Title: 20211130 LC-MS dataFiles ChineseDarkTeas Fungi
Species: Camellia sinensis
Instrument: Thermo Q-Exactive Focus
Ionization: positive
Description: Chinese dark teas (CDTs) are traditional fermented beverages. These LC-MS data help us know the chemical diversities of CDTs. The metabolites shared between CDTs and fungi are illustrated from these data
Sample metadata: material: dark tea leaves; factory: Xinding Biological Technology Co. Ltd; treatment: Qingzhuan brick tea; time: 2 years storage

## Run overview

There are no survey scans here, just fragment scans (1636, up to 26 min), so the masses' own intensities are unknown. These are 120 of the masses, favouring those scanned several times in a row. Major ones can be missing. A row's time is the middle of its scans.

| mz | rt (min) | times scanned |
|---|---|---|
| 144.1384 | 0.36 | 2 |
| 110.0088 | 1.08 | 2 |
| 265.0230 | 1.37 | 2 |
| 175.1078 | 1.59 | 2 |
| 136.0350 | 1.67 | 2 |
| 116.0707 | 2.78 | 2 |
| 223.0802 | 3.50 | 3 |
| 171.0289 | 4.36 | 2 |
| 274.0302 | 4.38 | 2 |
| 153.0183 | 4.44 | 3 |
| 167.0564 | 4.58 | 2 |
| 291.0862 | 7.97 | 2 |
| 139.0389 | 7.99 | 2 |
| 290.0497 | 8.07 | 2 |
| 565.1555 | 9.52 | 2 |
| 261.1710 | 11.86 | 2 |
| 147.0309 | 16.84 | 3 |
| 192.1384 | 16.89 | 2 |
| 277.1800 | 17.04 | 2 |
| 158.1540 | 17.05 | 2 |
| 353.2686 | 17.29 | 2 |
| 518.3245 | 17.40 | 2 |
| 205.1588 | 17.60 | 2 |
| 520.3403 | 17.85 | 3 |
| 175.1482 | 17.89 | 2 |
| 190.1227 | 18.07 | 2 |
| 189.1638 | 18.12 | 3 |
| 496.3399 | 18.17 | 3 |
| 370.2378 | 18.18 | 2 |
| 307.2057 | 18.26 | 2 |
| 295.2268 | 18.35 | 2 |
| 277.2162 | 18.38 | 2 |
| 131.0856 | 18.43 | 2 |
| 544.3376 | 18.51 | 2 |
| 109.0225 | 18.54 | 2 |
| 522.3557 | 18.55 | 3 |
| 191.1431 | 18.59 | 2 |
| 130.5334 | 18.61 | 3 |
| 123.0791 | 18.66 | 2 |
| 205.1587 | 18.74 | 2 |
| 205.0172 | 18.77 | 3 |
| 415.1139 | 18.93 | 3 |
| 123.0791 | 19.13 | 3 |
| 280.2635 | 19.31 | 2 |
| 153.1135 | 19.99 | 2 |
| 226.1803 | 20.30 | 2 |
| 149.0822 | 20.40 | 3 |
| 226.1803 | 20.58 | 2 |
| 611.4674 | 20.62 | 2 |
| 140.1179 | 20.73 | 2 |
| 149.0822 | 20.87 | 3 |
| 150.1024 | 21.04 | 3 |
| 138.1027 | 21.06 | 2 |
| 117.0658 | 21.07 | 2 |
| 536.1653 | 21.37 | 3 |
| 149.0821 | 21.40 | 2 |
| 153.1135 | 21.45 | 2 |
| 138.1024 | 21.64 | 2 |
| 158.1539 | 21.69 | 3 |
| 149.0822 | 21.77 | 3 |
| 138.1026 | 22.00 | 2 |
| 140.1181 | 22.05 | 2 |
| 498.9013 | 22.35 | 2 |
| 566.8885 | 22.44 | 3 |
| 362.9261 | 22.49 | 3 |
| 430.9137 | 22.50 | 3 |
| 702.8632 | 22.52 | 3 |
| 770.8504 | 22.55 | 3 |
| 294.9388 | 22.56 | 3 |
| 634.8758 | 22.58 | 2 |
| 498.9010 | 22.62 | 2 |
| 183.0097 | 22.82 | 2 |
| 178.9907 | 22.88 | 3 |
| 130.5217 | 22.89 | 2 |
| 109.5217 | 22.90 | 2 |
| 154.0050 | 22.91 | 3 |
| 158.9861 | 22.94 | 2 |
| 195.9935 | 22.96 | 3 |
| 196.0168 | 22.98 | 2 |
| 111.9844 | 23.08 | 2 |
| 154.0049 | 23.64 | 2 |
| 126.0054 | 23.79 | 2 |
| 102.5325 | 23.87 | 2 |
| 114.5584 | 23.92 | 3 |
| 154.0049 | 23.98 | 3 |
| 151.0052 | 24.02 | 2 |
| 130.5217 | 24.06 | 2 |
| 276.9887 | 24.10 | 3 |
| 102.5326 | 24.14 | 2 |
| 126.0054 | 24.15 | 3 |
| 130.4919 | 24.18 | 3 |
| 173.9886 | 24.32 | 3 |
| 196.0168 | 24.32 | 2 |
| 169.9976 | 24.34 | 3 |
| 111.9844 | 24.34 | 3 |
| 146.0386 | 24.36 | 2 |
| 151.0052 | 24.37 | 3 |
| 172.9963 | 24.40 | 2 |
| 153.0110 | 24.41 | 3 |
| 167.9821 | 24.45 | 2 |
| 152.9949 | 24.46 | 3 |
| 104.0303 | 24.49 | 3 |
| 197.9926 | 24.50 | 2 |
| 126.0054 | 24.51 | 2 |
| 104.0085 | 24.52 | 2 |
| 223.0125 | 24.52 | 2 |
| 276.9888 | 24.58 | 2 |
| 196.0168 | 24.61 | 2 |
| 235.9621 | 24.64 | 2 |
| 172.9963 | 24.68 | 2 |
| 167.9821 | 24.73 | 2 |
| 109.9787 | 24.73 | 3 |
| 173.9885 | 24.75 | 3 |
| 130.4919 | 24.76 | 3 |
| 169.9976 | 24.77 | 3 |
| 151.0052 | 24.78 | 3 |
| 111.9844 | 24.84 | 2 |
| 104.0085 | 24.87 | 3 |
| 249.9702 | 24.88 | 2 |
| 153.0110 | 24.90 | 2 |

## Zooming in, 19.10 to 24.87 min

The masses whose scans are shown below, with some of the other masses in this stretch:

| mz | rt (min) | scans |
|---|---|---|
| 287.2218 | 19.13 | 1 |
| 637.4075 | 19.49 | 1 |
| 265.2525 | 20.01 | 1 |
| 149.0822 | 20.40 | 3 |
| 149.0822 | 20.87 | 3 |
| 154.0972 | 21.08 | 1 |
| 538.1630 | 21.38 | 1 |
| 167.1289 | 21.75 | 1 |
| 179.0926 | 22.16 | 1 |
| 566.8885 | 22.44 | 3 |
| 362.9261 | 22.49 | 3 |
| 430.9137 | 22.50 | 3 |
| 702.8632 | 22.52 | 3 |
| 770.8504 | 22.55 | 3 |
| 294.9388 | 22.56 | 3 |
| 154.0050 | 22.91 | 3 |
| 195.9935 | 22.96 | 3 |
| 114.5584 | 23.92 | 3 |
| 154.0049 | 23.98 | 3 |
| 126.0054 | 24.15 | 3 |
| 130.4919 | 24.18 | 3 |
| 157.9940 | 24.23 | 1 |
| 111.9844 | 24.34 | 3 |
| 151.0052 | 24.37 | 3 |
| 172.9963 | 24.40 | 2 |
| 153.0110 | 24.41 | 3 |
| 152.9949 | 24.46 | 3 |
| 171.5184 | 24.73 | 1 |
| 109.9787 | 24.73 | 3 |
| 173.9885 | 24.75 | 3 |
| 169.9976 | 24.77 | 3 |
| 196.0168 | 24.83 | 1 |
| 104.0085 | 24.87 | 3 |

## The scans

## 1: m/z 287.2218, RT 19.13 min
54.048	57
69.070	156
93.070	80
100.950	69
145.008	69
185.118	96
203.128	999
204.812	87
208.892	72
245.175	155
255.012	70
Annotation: Likely formula C16H30O4 ([M+H]+, ion C16H31O4+). Confidence 0.89.
Peak assignments:
69.070 = C5H9+
93.070 = C7H9+
185.118 = C10H17O3+
203.128 = C10H19O4+ (loss of C6H12)
245.175 = C13H25O4+ (loss of C3H6)

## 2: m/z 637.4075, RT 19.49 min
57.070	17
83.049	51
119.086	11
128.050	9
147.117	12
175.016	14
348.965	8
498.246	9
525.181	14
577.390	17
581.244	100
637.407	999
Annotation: Fragments with one fitting formula: 147.117 C11H15+, 128.050 C9H6N+, 119.086 C9H11+, 83.049 C5H7O+, 57.070 C4H9+.

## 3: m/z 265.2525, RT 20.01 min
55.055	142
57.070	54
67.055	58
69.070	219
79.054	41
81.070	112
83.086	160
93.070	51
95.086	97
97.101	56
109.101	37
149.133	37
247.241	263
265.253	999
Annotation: Composition C18H33O+; not identified further. Confidence 1.00.
Peak assignments:
55.055 = C4H7+
57.070 = C4H9+
67.055 = C5H7+
69.070 = C5H9+
79.054 = C6H7+
81.070 = C6H9+
83.086 = C6H11+
93.070 = C7H9+
95.086 = C7H11+
97.101 = C7H13+
109.101 = C8H13+
149.133 = C11H17+
265.253 = C18H33O+ precursor

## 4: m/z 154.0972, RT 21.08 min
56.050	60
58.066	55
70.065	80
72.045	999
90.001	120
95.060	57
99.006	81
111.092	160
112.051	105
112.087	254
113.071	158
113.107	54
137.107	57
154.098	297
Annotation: Likely formula C7H11N3O ([M+H]+, ion C7H12N3O+). Confidence 0.79.
Peak assignments:
56.050 = C3H6N+ (loss of C4H6N2O)
58.066 = C3H8N+ (loss of C4H4N2O)
70.065 = C4H8N+ (loss of C3H4N2O)
72.045 = C3H6NO+ (loss of C4H6N2)
95.060 = C5H7N2+ (loss of C2H5NO)
111.092 = C6H11N2+ (loss of HNCO)
112.051 = C4H6N3O+ (loss of C3H6)
112.087 = C5H10N3+ (loss of C2H2O)
113.071 = C5H9N2O+ (loss of C2H3N)
154.098 = C7H12N3O+ precursor

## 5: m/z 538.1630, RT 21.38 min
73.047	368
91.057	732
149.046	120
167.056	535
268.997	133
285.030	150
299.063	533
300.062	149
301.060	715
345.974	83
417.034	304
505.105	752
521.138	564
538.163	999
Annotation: Mass differences fit NH3 to 521.138. Fragments with one fitting formula: 149.046 C6H5N4O+.

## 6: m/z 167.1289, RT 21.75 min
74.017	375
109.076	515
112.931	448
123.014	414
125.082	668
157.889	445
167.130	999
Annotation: Composition C8H15N4+; not identified further. A better scan would help confirm this.

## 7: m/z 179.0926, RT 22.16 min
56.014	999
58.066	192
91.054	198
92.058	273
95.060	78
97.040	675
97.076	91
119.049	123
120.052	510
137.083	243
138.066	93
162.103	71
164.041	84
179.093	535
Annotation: Composition C8H11N4O+; not identified further. A better scan would help confirm this. Confidence 0.90.
Peak assignments:
56.014 = C2H2NO+
58.066 = C3H8N+
95.060 = C5H7N2+ (loss of C3H4N2O)
97.040 = C4H5N2O+ (loss of C4H6N2)
97.076 = C5H9N2+ (loss of C3H2N2O)
137.083 = C6H9N4+ (loss of C2H2O)
138.066 = C6H8N3O+ (loss of C2H3N)
179.093 = C8H11N4O+ precursor

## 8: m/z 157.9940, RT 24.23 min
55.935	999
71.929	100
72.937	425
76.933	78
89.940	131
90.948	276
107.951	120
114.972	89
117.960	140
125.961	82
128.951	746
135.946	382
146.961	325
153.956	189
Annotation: Likely inorganic or metal-containing ion. Confidence 0.80.

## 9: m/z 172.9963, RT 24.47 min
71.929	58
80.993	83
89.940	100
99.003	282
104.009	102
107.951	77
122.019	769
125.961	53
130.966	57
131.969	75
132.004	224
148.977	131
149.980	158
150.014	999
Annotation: Likely inorganic or metal-containing ion. A better scan would help confirm this. Confidence 0.78.

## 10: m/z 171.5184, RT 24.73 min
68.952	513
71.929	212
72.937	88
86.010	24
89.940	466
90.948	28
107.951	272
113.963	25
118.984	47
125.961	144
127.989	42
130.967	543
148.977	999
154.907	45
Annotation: Likely inorganic or metal-containing ion. Confidence 0.80.

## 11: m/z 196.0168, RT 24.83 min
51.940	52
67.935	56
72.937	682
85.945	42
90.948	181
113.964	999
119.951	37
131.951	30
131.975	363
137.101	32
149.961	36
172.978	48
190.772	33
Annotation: Likely inorganic or metal-containing ion. Confidence 0.80.

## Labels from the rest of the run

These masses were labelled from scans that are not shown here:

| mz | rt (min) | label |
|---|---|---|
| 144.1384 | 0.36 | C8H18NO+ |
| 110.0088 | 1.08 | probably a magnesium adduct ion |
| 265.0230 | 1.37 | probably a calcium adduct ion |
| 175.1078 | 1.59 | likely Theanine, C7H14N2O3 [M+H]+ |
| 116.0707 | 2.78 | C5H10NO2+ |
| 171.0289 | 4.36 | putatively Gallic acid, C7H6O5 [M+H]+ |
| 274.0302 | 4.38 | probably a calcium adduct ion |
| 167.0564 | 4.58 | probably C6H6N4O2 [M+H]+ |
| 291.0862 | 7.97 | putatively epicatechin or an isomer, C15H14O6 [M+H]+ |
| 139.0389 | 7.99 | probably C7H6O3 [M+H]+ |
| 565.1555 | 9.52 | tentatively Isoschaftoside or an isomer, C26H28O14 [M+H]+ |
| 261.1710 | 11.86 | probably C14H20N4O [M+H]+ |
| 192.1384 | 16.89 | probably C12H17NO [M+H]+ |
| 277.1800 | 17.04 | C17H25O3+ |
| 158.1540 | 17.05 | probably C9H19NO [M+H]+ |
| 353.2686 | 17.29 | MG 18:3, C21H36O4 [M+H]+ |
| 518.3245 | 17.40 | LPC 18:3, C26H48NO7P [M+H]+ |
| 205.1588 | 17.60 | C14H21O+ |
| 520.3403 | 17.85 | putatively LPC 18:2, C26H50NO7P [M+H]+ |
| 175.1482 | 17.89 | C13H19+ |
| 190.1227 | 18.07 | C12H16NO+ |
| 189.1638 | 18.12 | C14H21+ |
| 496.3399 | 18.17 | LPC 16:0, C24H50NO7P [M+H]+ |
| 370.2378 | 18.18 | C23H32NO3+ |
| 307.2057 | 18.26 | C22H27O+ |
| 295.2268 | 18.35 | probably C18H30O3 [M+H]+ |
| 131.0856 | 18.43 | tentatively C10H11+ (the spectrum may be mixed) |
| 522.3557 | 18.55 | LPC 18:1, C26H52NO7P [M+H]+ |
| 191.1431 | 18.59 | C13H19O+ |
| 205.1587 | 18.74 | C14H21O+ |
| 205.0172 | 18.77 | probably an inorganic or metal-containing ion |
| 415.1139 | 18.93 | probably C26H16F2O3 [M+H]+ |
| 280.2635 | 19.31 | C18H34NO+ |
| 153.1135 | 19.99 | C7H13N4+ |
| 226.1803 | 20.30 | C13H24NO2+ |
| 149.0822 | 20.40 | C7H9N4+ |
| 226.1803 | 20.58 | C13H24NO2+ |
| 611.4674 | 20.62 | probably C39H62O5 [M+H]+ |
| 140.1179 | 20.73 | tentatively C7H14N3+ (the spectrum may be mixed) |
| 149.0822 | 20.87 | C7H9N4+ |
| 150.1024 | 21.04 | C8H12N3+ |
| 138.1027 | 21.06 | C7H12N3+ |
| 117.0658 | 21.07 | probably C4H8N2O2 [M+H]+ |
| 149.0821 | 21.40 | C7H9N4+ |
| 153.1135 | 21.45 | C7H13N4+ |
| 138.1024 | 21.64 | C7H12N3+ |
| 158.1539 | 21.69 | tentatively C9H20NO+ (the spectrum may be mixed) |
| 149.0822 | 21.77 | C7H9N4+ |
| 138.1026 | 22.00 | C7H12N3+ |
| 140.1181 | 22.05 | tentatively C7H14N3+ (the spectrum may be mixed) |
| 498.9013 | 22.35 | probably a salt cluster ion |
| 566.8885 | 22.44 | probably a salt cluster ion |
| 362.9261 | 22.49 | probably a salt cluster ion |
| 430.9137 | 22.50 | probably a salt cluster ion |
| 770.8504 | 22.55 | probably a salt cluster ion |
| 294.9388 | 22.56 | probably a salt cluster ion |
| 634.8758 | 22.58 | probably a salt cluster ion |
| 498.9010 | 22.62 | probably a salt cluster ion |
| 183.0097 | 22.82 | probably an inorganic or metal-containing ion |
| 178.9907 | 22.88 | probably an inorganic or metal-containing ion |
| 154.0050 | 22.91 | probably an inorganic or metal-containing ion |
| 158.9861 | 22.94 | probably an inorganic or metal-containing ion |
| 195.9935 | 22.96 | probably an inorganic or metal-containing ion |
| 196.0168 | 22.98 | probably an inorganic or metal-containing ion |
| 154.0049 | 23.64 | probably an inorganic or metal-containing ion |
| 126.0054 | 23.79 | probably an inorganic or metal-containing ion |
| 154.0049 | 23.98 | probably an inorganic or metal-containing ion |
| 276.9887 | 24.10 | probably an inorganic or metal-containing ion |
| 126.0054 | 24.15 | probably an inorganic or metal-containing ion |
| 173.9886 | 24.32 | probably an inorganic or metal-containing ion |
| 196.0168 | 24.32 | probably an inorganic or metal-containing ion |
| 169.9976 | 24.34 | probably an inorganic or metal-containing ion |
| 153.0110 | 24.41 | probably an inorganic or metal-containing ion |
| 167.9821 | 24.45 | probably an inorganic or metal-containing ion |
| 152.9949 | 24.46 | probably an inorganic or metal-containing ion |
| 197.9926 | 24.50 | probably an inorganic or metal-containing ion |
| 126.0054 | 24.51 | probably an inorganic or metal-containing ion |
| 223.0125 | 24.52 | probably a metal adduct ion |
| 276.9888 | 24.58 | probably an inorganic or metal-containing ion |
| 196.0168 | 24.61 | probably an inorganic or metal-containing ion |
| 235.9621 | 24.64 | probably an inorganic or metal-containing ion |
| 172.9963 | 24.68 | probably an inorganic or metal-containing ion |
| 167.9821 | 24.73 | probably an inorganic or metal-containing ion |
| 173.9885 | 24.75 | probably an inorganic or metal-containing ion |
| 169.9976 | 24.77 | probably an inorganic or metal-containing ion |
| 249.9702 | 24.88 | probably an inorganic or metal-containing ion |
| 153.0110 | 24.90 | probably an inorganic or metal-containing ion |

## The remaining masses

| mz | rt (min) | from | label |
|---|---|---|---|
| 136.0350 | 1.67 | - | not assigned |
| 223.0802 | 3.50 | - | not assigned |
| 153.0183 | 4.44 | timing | probably [M+H-H2O]+ of the molecule that gives 171.0289 (putatively Gallic acid) |
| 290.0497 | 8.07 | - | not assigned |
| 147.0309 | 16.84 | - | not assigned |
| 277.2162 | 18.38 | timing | probably [M+H-H2O]+ of the molecule that gives 295.2268 (C18H30O3) |
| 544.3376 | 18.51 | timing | probably [M+Na]+ of the molecule that gives 522.3557 (LPC 18:1) |
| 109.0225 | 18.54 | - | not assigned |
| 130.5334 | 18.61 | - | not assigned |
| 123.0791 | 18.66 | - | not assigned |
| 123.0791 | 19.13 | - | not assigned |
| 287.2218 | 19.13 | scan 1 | probably C16H30O4 [M+H]+ |
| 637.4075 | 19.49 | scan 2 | not assigned |
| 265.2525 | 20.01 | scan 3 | C18H33O+ |
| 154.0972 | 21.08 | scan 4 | probably C7H11N3O [M+H]+ |
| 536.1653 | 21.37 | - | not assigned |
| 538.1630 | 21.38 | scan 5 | not assigned |
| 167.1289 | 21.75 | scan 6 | probably C8H15N4+ |
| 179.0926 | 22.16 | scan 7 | probably C8H11N4O+ |
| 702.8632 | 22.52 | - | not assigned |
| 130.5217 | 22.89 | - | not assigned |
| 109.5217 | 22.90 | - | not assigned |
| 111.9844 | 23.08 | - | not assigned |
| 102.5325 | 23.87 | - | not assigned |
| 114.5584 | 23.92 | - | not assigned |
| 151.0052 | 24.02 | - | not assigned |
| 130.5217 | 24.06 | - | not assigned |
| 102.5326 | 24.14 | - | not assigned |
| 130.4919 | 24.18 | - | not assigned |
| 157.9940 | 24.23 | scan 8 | probably an inorganic or metal-containing ion |
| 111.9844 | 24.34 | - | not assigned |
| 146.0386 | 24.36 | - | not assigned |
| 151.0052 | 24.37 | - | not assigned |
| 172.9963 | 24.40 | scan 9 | probably an inorganic or metal-containing ion |
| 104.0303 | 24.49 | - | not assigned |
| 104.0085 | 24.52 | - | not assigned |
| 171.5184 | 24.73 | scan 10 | probably an inorganic or metal-containing ion |
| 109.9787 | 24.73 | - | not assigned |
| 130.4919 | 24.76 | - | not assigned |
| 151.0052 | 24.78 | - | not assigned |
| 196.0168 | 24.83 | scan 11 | probably an inorganic or metal-containing ion |
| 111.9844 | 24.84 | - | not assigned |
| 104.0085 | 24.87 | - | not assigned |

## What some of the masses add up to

- At 4.36 min, 2 masses probably come from one molecule, putatively Gallic acid (C7H6O5): 171.0289 [M+H]+ and 153.0183 [M+H-H2O]+.
- At 18.35 min, 2 masses probably come from one molecule, C18H30O3: 295.2268 [M+H]+ and 277.2162 [M+H-H2O]+.
- At 18.55 min, 2 masses probably come from one molecule, LPC 18:1 (C26H52NO7P): 522.3557 [M+H]+ and 544.3376 [M+Na]+.